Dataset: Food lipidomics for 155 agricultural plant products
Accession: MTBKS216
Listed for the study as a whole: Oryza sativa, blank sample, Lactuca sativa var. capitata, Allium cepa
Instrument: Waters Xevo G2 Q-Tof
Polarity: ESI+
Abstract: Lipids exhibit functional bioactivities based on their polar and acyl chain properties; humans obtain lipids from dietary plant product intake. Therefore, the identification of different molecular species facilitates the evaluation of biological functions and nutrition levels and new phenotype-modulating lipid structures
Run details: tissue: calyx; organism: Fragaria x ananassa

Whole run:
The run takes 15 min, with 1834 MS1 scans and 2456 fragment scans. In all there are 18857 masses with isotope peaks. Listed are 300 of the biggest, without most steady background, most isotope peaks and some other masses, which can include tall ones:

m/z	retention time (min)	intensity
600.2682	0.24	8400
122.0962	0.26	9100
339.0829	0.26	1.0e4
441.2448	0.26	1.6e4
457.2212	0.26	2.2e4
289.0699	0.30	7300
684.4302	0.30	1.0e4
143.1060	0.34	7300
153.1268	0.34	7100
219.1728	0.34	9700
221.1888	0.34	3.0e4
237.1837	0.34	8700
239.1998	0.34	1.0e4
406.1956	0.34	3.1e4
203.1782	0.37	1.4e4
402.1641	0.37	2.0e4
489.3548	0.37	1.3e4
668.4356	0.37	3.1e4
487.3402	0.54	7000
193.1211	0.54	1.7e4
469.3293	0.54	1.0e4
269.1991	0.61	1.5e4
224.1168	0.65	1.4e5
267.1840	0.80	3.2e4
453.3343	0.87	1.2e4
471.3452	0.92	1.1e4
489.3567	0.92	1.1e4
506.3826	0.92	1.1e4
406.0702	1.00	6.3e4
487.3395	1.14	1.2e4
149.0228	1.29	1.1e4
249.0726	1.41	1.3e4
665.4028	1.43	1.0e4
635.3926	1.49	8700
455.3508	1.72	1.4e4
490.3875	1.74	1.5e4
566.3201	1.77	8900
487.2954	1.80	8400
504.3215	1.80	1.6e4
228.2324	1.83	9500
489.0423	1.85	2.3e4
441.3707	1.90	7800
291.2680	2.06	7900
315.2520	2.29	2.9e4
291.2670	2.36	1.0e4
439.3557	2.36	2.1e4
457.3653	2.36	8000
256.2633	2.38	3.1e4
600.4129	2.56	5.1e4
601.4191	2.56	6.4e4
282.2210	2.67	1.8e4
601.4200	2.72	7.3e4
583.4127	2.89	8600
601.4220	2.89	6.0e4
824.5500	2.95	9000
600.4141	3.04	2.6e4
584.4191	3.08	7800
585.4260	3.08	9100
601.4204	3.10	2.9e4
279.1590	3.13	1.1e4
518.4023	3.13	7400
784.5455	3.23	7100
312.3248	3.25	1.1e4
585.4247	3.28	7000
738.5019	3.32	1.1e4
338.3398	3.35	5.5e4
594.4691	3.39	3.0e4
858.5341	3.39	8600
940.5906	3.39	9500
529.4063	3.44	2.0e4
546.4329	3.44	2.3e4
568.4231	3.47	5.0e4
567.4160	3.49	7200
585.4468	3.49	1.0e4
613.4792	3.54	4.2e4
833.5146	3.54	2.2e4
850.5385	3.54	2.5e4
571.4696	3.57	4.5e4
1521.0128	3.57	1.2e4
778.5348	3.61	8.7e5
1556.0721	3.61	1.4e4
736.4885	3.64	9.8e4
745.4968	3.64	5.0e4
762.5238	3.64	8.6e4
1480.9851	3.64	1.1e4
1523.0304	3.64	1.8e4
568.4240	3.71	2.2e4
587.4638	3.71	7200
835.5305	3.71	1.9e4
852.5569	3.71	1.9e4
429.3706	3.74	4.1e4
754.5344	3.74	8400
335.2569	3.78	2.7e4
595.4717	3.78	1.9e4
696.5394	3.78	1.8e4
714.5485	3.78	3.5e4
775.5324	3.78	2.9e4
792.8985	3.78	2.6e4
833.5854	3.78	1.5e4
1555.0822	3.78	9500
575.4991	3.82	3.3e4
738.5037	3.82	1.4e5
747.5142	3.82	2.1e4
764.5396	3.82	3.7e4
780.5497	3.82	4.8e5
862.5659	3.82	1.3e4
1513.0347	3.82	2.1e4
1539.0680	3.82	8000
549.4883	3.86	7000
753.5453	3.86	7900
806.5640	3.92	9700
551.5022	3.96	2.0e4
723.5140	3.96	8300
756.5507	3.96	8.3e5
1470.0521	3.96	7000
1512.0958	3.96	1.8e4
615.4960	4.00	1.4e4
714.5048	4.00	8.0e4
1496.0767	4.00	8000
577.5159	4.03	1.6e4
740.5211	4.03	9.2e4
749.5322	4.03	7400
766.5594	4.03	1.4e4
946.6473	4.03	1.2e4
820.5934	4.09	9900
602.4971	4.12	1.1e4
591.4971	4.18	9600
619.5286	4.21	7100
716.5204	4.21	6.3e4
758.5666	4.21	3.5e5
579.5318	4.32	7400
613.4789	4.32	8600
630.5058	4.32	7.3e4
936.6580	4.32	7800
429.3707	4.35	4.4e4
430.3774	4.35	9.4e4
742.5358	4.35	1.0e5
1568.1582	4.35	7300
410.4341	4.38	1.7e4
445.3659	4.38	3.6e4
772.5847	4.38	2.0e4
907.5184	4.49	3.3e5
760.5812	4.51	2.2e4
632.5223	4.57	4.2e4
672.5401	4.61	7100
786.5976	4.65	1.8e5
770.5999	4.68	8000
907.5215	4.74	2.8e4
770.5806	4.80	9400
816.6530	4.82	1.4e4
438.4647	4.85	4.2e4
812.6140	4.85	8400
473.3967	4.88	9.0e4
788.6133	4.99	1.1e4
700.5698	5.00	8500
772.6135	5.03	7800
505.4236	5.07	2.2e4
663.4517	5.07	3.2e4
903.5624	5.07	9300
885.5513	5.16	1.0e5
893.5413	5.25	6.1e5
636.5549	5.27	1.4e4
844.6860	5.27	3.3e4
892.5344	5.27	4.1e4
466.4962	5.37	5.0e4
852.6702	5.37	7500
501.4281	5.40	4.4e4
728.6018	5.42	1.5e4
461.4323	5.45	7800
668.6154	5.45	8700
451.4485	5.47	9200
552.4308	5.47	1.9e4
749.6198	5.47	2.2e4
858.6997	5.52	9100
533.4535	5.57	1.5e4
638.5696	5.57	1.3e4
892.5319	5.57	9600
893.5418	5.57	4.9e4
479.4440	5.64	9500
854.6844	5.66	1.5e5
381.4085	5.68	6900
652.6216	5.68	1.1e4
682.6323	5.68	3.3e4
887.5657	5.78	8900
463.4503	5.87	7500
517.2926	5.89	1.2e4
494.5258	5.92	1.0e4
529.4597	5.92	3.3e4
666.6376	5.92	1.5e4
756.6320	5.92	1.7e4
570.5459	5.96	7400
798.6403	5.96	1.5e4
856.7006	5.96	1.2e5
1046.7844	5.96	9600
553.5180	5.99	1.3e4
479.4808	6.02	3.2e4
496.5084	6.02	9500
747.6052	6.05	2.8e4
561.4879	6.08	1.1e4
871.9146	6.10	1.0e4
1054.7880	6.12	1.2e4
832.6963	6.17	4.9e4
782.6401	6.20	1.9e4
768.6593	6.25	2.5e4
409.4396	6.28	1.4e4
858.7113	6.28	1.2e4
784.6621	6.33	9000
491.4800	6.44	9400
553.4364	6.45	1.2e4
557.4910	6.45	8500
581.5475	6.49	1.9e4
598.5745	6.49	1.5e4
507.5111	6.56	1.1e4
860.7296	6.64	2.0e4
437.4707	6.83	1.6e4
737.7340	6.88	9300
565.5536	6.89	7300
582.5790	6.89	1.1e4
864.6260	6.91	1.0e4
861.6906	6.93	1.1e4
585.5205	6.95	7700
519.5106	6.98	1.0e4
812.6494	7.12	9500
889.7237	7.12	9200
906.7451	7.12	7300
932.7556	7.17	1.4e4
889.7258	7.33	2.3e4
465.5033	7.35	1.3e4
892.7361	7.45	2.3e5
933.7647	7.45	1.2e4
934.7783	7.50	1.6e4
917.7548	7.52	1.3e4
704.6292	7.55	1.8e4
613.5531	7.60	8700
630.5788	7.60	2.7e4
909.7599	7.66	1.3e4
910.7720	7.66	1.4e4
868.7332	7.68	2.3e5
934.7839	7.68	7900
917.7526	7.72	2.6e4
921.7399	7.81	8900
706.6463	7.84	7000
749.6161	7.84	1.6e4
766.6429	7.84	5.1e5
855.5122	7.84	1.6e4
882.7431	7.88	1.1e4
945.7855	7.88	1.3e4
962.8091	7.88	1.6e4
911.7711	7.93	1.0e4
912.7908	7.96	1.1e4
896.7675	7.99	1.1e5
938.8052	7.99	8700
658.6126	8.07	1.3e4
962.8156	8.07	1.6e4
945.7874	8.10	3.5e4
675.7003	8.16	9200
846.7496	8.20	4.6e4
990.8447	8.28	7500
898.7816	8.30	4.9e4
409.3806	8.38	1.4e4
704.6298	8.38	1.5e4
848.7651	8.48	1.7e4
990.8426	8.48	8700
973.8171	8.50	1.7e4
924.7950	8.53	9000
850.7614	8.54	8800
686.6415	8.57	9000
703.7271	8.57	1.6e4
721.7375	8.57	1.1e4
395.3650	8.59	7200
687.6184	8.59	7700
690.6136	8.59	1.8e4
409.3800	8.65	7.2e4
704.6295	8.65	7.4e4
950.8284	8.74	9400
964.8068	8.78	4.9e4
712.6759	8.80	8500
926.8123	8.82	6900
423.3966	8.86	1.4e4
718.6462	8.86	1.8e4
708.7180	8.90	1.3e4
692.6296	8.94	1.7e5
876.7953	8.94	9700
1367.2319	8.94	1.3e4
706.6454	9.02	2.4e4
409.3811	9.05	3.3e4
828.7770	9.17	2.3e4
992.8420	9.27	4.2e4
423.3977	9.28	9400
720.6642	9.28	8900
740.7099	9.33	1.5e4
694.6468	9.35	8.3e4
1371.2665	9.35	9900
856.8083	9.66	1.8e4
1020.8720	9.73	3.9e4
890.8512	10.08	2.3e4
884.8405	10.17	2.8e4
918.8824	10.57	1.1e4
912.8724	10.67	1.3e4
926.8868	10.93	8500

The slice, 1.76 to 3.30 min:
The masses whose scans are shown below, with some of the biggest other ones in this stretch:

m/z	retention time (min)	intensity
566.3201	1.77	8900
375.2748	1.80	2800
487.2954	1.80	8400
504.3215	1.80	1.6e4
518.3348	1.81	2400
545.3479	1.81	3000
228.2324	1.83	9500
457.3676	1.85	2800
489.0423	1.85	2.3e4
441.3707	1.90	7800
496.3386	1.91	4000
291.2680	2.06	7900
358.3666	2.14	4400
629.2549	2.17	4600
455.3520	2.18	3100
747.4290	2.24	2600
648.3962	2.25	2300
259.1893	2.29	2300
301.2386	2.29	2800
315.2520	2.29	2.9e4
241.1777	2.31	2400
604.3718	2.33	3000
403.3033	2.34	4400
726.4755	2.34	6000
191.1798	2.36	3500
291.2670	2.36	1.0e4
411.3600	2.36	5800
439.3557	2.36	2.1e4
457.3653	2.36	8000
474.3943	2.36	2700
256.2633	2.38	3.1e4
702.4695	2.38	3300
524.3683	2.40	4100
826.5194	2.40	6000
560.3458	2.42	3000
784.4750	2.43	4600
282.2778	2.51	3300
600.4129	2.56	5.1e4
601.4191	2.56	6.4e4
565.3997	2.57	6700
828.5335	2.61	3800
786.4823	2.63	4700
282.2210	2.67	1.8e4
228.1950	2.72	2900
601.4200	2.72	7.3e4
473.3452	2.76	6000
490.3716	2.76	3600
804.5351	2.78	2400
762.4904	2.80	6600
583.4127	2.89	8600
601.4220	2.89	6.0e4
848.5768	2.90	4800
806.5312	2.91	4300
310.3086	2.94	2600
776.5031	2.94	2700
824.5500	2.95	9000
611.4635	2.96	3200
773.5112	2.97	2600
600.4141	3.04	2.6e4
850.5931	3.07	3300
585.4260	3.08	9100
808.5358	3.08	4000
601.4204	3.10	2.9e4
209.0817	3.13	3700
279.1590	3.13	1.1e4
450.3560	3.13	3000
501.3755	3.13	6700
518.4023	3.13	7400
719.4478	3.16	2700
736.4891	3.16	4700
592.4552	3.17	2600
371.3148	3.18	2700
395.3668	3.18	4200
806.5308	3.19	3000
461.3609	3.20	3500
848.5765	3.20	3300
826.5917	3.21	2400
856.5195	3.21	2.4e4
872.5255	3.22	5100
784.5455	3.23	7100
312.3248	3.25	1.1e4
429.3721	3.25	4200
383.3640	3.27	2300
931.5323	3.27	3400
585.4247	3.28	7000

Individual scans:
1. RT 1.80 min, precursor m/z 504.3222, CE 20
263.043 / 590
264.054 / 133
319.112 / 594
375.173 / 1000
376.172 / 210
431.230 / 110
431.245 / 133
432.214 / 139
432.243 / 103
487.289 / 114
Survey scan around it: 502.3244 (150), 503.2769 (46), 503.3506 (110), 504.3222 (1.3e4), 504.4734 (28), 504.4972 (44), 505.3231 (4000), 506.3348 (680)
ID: [M+NH4]+ of C29H43O4P; best candidate, uncertain: CC(C)(C)c1cc2c(c(C(C)(C)C)c1)OP(=O)(O)Oc1c(cc(C(C)(C)C)cc1C(C)(C)C)C2. This scan alone may not settle the call. (p = 0.57).
Candidates for C29H43O4P [M+NH4]+, with the chance of each:
  CC(C)(C)c1cc2c(c(C(C)(C)C)c1)OP(=O)(O)Oc1c(cc(C(C)(C)C)cc1C(C)(C)C)C2 (0.57)
  not listed (0.43)

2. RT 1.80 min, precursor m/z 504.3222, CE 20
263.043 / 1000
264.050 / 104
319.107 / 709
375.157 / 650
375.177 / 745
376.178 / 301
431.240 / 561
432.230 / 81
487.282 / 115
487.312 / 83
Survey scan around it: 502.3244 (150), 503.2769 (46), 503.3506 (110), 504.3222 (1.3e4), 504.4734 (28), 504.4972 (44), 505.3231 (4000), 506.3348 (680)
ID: Tentative composition C29H47NO4P+. This scan alone may not settle the call. Some main peaks are unassigned, so the spectrum may be mixed.

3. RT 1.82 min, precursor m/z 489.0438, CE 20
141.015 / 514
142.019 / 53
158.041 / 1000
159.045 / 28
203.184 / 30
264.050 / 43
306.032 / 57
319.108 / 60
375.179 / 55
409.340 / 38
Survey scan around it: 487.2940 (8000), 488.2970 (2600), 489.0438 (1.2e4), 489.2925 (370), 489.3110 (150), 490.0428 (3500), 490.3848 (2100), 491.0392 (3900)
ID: [M+H]+ of C21H11ClF6N2O3. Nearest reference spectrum Flufenoxuron, OC(=Nc1ccc(Oc2ccc(C(F)(F)F)cc2Cl)cc1F)N=C(O)c1c(F)cccc1F; the fit is partial, so an isomer is as likely.

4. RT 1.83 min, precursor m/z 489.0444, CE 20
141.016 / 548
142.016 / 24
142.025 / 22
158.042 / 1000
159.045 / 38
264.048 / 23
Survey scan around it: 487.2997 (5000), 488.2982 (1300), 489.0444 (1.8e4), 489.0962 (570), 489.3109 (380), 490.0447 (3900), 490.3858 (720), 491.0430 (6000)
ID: [M+H]+ of C21H11ClF6N2O3, probably Flufenoxuron, O=C(NC(=O)c1c(F)cccc1F)Nc1ccc(Oc2ccc(C(F)(F)F)cc2Cl)cc1F. (p = 0.87). Likely class: Benzene and substituted derivatives.
Candidates for C21H11ClF6N2O3 [M+H]+, with the chance of each:
  Flufenoxuron, O=C(NC(=O)c1c(F)cccc1F)Nc1ccc(Oc2ccc(C(F)(F)F)cc2Cl)cc1F (0.87)
  not listed (0.13)

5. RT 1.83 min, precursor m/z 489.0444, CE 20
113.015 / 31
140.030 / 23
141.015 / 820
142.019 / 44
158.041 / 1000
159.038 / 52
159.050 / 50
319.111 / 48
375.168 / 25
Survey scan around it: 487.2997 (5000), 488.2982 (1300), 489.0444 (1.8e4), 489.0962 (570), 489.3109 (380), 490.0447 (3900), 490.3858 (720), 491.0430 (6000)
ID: [M+H]+ of Flufenoxuron (C21H11ClF6N2O3); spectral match. OC(=Nc1ccc(Oc2ccc(C(F)(F)F)cc2Cl)cc1F)N=C(O)c1c(F)cccc1F

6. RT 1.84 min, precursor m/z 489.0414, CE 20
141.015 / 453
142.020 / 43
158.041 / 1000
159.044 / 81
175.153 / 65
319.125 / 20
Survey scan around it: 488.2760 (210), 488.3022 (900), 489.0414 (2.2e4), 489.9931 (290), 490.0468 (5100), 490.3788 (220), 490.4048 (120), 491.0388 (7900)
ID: Level 2: Flufenoxuron | C21H11ClF6N2O3 | [M+H]+ | OC(=Nc1ccc(Oc2ccc(C(F)(F)F)cc2Cl)cc1F)N=C(O)c1c(F)cccc1F

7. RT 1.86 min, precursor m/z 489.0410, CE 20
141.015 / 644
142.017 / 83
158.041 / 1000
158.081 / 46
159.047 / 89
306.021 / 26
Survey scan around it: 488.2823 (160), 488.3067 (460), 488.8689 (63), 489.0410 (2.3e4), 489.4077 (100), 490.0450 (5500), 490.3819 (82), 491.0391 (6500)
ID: Neutral formula C21H11ClF6N2O3 ([M+H]+); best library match Flufenoxuron, SMILES c1(F)cccc(F)c1C(O)=NC(O)=Nc1ccc(Oc2ccc(C(F)(F)F)cc2Cl)cc1F.

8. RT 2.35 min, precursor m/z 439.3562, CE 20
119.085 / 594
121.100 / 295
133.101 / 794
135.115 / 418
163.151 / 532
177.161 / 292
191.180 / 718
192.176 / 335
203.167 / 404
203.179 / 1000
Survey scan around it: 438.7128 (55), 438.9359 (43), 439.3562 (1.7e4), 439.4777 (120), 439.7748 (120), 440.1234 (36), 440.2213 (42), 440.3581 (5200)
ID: Peaks explained: 203.179 C15H23+, 191.180 C14H23+, 133.101 C10H13+, 119.085 C9H11+. Ion formula C30H47O2+; adduct and structure open. (p = 0.96) Likely class: Prenol lipids.

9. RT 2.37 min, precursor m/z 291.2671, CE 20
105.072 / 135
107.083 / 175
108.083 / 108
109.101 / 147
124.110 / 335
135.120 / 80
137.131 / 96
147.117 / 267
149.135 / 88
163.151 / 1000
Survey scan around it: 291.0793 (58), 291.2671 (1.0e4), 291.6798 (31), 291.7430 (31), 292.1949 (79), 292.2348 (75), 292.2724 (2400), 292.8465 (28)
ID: Fragments: 147.117 C11H15+, 109.101 C8H13+. C20H35O+; most likely C20H34O as [M+H]+. No structure assigned. Some main peaks are unassigned, so the spectrum may be mixed.

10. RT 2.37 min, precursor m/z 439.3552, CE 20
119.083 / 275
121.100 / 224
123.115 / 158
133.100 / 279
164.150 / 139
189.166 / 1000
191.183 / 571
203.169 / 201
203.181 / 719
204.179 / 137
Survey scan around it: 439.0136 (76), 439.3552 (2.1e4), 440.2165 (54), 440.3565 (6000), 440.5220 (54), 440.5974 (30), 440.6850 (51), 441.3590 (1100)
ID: Fragments: 203.181 C15H23+, 189.166 C14H21+, 133.100 C10H13+, 121.100 C9H13+. Ion formula C30H47O2+; adduct and structure open. (p = 0.98). Likely class: Prenol lipids.
Candidates for C30H48O3 [M+H-H2O]+, with the chance of each:
  Dulcioic acid, CC1C(C(=O)O)CCC2(C)CCC3(C)C(=CCC4C5(C)CCC(O)C(C)(C)C5CCC43C)C12 (0.08)
  Ursolic acid (Malol), CC1CC(C(=O)O)C2CCC3(C)C(=CCC4C5(C)CCC(O)C(C)(C)C5CCC43C)C2C1C (0.06)
  Oleanolic Acid (Caryophyllin), CC1(C)CC(C(=O)O)C2CCC3(C)C(=CCC4C5(C)CCC(O)C(C)(C)C5CCC43C)C2C1 (0.03)
  CC1CCC2(C)CCC3(C(=O)O)C(=CCC4C5(C)CCC(O)C(C)(C)C5CCC43C)C2C1C (0.03)
  Maprounic acid b805169k075, CC1CCC2(C)CCC3(C)C(=CCC4C5(C)CCC(O)C(C)(C)C5CCC43C)C2C1C(=O)O (0.03)
  not listed (0.77)

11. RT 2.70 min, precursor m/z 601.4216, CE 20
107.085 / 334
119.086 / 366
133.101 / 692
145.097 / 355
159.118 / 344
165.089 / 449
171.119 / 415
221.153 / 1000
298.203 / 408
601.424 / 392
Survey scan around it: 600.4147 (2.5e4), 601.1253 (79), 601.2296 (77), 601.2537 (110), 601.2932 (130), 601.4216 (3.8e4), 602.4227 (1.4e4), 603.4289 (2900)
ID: Fragment formulas: 221.153 C14H21O2+, 165.089 C10H13O2+, 133.101 C10H13+, 119.086 C9H11+. Ion formula C40H57O4+; adduct and structure open. (p = 0.98) Likely class: Prenol lipids.

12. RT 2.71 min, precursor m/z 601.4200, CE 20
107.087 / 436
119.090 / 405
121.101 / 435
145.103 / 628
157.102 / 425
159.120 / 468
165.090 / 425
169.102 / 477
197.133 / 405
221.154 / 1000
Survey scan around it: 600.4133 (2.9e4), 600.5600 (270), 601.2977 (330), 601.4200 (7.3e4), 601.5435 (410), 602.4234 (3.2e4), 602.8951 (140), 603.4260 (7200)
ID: Assigned ions: 221.154 C14H21O2+, 145.103 C11H13+. Ion formula C40H57O4+; adduct and structure open. (p = 0.98) Likely class: Prenol lipids.

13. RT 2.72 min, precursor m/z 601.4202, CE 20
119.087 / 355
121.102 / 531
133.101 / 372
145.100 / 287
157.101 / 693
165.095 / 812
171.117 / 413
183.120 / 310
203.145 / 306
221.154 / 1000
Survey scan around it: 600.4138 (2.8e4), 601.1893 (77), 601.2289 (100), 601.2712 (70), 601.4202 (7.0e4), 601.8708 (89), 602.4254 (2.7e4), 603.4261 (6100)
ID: Fragment formulas: 221.154 C14H21O2+, 171.117 C13H15+, 157.101 C12H13+, 133.101 C10H13+, 121.102 C9H13+, 119.087 C9H11+. Ion formula C40H57O4+; adduct and structure open. (p = 0.99). Likely class: Prenol lipids.
Candidates for C40H56O4 [M+H]+, with the chance of each:
  9'-cis-neoxanthin, CC(C=C=C1C(C)(C)CC(O)CC1(C)O)=CC=CC(C)=CC=CC=C(C)C=CC=C(C)C=CC12OC1(C)CC(O)CC2(C)C (0.18)
  not listed (0.82)

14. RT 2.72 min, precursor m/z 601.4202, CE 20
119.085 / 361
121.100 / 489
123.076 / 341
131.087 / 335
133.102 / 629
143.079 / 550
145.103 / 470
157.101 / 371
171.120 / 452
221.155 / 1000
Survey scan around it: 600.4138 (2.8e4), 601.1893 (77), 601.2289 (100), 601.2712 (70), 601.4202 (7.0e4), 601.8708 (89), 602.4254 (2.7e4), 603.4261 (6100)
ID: Fragment formulas: 221.155 C14H21O2+, 157.101 C12H13+, 133.102 C10H13+, 131.087 C10H11+, 121.100 C9H13+, 119.085 C9H11+. Ion formula C40H57O4+; adduct and structure open. (p = 0.97) Likely class: Prenol lipids.

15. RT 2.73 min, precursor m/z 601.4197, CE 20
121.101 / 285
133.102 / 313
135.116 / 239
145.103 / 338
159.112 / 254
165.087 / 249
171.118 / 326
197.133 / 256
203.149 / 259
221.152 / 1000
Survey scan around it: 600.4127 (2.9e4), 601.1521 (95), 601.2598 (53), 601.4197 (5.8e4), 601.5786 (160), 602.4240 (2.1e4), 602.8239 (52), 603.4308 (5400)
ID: Fragment formulas: 221.152 C14H21O2+, 197.133 C15H17+, 171.118 C13H15+, 135.116 C10H15+, 133.102 C10H13+, 121.101 C9H13+. Ion formula C40H57O4+; adduct and structure open. (p = 0.94) Likely class: Prenol lipids.

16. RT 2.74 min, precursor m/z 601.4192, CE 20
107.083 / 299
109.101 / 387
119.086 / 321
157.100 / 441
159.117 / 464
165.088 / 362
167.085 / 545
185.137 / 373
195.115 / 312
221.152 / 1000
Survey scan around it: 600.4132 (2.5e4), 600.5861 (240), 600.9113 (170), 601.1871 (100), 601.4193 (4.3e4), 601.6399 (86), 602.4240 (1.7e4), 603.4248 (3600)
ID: Assigned ions: 221.152 C14H21O2+, 167.085 C13H11+. Ion formula C40H57O4+; adduct and structure open. (p = 0.99) Likely class: Prenol lipids.

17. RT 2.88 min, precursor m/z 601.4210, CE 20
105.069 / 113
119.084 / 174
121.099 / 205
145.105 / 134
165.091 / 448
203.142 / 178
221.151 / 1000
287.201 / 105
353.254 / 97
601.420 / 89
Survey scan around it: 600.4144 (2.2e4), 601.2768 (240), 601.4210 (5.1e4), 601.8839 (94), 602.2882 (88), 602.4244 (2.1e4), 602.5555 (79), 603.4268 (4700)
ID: Ion formula C40H57O4+; adduct and structure open. (p = 1.00) Likely class: Prenol lipids.

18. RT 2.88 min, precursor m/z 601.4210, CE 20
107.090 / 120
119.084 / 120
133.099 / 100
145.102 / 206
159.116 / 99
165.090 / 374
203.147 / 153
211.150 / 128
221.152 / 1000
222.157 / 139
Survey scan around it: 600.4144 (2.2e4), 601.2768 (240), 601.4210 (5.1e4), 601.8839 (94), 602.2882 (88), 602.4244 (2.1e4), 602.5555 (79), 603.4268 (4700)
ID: Fragments: 221.152 C14H21O2+, 211.150 C16H19+, 165.090 C10H13O2+, 159.116 C12H15+, 145.102 C11H13+, 119.084 C9H11+. Ion formula C40H57O4+; adduct and structure open. (p = 1.00) Likely class: Prenol lipids.

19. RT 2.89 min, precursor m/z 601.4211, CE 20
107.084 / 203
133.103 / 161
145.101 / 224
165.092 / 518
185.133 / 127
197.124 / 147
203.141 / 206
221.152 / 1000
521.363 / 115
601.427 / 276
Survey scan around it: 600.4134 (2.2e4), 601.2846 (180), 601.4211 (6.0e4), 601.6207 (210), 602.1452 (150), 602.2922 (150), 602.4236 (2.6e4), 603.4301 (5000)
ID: Assigned product ions: 221.152 C14H21O2+, 165.092 C10H13O2+. Ion formula C40H57O4+; adduct and structure open. (p = 1.00) Likely class: Prenol lipids.

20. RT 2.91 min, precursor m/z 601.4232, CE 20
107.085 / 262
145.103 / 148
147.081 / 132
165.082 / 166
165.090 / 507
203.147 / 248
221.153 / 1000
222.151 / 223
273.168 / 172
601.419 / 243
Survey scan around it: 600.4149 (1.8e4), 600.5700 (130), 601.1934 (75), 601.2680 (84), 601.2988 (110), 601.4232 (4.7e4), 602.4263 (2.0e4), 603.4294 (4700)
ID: Ion formula C40H57O4+; adduct and structure open. (p = 1.00) Likely class: Prenol lipids.

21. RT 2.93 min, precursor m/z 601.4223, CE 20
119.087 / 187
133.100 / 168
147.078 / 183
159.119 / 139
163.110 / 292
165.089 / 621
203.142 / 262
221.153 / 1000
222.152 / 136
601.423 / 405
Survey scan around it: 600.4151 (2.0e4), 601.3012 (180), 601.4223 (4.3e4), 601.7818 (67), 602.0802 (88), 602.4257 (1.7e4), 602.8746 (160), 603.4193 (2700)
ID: Ion formula C40H57O4+; adduct and structure open. (p = 1.00) Likely class: Prenol lipids.

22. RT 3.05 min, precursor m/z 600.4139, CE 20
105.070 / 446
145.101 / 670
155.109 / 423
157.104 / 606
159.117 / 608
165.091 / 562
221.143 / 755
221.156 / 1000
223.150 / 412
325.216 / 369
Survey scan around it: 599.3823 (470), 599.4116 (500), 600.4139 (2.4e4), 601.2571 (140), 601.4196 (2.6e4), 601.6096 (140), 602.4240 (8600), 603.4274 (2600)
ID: By mass alone: 159.117 C12H15+.

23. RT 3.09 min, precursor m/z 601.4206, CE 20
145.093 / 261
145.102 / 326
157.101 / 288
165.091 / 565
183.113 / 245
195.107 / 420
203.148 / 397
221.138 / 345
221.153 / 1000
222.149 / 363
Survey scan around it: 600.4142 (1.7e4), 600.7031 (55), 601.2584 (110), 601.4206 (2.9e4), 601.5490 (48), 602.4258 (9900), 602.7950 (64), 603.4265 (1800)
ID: Ion formula C40H57O4+; adduct and structure open. This scan alone may not settle the call. (p = 0.95)

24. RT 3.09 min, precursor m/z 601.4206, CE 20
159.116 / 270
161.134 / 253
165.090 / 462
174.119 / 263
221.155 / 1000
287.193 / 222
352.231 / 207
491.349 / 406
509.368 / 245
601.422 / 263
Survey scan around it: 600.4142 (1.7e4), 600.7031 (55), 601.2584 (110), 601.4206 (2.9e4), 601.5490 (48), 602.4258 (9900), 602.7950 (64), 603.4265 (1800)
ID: Ion formula C40H57O4+; adduct and structure open. This scan alone may not settle the call. (p = 0.95)

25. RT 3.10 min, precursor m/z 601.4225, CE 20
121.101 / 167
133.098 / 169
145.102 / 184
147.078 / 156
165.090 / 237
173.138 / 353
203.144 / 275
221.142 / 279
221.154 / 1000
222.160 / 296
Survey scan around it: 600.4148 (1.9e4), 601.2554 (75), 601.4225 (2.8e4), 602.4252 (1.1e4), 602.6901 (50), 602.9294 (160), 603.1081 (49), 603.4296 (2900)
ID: Ion formula C40H57O4+; adduct and structure open. This scan alone may not settle the call. (p = 0.95)

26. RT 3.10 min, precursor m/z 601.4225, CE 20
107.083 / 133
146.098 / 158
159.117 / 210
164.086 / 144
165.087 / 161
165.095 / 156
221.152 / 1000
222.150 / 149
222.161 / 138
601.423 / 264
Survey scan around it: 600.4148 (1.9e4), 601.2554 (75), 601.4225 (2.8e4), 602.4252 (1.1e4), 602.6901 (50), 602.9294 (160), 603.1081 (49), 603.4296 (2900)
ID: Fragments: 221.152 C14H21O2+, 159.117 C12H15+. Tentative composition C40H57O4+. (p = 0.56)

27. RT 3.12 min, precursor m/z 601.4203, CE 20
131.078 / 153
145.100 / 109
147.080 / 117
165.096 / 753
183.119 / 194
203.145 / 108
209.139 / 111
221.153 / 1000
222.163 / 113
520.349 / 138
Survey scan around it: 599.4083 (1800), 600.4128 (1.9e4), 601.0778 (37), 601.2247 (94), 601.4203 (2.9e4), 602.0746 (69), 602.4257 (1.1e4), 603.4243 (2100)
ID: Ion formula C40H57O4+; adduct and structure open. This scan alone may not settle the call. (p = 0.94)

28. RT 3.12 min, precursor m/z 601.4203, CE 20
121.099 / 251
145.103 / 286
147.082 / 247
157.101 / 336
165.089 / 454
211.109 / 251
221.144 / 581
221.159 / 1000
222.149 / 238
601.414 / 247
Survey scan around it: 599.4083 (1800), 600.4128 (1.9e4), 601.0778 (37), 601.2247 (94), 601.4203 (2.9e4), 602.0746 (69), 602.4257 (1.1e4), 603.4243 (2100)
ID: Ion formula C40H57O4+; adduct and structure open. This scan alone may not settle the call. Some main peaks are unassigned, so the spectrum may be mixed.

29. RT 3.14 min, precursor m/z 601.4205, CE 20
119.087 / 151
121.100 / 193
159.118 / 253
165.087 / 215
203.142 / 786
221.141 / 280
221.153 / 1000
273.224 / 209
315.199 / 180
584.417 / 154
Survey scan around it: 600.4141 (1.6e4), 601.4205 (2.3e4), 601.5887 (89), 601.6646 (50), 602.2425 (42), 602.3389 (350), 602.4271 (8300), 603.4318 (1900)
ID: Ion formula C40H57O4+; adduct and structure open. (p = 0.96) Likely class: Prenol lipids. This scan alone may not settle the call.

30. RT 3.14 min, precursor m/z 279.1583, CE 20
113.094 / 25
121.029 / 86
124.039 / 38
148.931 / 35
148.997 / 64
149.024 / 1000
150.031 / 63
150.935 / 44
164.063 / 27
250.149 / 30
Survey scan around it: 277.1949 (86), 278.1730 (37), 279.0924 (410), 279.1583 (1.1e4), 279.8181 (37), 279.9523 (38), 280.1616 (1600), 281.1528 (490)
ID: C16H23O4+; most likely C16H22O4 as [M+H]+. No structure assigned. (p = 0.81) Likely class: Benzene and substituted derivatives. This scan alone may not settle the call.

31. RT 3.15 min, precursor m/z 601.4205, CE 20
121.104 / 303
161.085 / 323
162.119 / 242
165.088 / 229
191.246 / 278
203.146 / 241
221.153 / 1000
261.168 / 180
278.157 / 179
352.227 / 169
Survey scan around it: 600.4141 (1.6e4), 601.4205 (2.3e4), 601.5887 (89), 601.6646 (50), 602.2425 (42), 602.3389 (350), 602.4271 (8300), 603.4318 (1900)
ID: Ion formula C40H57O4+; adduct and structure open. This scan alone may not settle the call. Some main peaks are unassigned, so the spectrum may be mixed.

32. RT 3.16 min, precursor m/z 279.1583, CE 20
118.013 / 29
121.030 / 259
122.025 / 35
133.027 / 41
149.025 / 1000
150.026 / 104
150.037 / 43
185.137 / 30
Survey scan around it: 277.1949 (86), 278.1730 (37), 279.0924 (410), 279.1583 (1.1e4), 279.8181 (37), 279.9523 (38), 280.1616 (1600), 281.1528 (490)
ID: Ion formula C16H23O4+; adduct and structure open. This scan alone may not settle the call. Some main peaks are unassigned, so the spectrum may be mixed.

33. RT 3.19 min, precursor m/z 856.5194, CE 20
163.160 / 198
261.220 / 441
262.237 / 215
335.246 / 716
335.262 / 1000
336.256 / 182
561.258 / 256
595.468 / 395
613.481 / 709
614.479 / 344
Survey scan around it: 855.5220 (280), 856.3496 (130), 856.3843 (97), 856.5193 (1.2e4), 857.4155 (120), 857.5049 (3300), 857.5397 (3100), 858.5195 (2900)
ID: Level 4: C45H78NO12S+.

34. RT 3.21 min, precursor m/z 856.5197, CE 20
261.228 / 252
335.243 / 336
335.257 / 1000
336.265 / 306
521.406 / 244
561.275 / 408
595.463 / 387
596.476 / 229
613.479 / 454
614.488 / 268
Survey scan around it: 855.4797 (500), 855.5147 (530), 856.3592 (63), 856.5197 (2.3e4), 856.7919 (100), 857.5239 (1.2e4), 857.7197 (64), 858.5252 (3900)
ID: No confident match or formula.

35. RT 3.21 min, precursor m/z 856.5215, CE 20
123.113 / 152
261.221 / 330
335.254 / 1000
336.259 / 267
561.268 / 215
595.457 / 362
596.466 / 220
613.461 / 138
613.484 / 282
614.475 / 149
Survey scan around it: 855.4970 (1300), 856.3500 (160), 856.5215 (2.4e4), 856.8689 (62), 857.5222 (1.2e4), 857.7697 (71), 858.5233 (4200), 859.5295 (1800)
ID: Unassigned.

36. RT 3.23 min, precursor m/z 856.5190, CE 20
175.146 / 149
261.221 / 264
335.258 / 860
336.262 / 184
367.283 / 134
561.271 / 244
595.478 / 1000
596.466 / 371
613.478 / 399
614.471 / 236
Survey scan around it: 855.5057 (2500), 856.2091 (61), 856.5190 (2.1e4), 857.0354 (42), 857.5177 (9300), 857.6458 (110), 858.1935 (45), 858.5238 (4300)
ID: Assigned product ions: 561.271 C27H45O10S+, 367.283 C22H39O4+, 261.221 C18H29O+. Formula only (level 4): ion C45H78NO12S+; adduct uncertain.

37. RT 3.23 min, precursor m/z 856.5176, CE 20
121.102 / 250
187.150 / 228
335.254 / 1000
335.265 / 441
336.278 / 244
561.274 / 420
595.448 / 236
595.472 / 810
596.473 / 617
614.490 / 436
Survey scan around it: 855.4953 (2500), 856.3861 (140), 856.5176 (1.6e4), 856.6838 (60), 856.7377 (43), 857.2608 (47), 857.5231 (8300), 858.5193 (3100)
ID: Fragments: 561.274 C27H45O10S+, 335.254 C21H35O3+, 121.102 C9H13+. Formula only (level 4): ion C45H78NO12S+; adduct uncertain.

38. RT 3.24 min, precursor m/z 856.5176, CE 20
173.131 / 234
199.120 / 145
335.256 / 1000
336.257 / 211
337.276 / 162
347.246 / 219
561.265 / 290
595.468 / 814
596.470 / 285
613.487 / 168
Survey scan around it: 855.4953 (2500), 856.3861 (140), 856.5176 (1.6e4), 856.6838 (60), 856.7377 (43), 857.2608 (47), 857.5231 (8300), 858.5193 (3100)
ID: Fragments: 595.468 C39H63O4+, 335.256 C21H35O3+, 173.131 C13H17+. Precursor ion composition C45H78NO12S+; no structure assigned.

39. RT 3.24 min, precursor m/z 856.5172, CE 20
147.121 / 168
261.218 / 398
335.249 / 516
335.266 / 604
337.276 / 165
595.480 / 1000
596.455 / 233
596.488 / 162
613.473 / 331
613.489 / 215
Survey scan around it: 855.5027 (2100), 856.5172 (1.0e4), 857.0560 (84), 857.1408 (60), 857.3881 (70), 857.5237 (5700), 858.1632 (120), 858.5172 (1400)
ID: No annotation.

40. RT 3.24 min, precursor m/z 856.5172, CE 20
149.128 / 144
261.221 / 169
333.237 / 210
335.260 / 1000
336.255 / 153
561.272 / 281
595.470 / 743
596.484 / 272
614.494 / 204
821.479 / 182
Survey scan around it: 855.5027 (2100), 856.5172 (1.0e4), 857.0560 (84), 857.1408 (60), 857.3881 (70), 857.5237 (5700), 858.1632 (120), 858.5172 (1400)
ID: Assigned ions: 821.479 C45H73O11S+, 561.272 C27H45O10S+, 261.221 C18H29O+. Level 4: C45H78NO12S+.

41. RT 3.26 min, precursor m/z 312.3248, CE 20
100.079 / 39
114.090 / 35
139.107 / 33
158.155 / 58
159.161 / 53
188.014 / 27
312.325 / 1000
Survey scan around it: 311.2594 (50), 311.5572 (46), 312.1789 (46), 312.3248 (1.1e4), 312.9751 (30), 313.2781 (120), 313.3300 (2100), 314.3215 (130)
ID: Assigned product ions: 158.155 C9H20NO+, 114.090 C6H12NO+. Tentative composition C20H42NO+. (p = 0.51).
Candidates for C20H41NO [M+H]+, with the chance of each:
  N-undecylnonanamide, CCCCCCCCCCCNC(=O)CCCCCCCC (0.20)
  2,5-dimethyl-N-undecylheptanamide, CCCCCCCCCCCNC(=O)C(C)CCC(C)CC (0.04)
  not listed (0.76)

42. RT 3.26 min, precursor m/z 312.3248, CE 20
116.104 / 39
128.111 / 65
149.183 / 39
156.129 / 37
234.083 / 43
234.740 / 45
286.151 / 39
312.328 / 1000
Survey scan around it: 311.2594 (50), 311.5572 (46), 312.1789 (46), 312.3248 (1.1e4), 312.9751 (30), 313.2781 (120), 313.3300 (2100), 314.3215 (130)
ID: Tentative composition C20H42NO+. This scan alone may not settle the call.

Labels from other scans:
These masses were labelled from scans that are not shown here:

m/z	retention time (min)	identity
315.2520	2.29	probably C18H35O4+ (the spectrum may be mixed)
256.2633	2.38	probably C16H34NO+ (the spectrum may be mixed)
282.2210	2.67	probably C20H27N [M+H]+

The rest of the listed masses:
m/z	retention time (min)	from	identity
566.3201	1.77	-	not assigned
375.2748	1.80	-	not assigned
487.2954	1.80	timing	probably [M+H]+ of the molecule that gives 504.3215 (C29H43O4P), usually a lab contaminant
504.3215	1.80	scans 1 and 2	tentatively CC(C)(C)c1cc2c(c(C(C)(C)C)c1)OP(=O)(O)Oc1c(cc(C(C)(C)C)cc1C(C)(C)C)C2, C29H43O4P [M+NH4]+, usually a lab contaminant
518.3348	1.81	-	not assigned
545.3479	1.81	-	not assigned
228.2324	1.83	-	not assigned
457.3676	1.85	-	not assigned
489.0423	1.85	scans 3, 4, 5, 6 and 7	likely Flufenoxuron, C21H11ClF6N2O3 [M+H]+
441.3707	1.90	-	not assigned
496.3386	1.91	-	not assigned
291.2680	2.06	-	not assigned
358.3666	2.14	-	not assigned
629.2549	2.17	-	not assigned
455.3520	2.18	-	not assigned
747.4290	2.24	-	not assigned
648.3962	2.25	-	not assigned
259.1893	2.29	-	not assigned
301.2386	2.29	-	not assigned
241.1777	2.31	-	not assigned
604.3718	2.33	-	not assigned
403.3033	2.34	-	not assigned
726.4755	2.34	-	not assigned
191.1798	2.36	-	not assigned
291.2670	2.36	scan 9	probably C20H34O [M+H]+ (the spectrum may be mixed)
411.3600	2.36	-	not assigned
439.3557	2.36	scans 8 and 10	C30H47O2+
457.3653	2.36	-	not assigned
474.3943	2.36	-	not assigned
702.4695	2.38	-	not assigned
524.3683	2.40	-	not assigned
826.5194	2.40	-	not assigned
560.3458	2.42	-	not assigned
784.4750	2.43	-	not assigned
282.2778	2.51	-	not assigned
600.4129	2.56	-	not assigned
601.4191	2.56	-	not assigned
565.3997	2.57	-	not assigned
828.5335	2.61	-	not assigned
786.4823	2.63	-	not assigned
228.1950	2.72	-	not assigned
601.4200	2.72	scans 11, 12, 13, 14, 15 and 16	C40H57O4+
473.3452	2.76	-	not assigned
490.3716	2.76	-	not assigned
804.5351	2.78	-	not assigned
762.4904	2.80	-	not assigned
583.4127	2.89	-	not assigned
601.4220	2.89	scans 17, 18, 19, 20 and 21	C40H57O4+
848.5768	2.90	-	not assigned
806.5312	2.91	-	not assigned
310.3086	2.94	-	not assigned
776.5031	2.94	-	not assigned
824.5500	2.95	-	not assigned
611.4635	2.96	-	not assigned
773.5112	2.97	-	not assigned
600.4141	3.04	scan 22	not assigned
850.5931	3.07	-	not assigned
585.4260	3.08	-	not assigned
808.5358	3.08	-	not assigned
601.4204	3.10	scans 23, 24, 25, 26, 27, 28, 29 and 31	probably C40H57O4+
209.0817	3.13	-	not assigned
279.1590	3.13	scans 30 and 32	probably C16H22O4 [M+H]+
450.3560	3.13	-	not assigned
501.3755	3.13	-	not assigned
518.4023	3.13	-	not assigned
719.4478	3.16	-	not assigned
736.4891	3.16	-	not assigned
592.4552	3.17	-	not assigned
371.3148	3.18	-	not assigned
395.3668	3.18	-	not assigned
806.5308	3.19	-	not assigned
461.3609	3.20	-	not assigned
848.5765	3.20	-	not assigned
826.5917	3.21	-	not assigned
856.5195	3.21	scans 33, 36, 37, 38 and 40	C45H78NO12S+
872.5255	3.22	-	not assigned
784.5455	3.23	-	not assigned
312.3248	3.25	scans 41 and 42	tentatively C20H42NO+
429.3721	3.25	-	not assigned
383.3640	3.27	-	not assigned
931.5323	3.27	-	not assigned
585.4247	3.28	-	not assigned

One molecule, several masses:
- At 1.80 min, 2 masses probably come from one molecule, tentatively CC(C)(C)c1cc2c(c(C(C)(C)C)c1)OP(=O)(O)Oc1c(cc(C(C)(C)C)cc1C(C)(C)C)C2 (C29H43O4P), usually a lab contaminant: 504.3215 [M+NH4]+ and 487.2954 [M+H]+.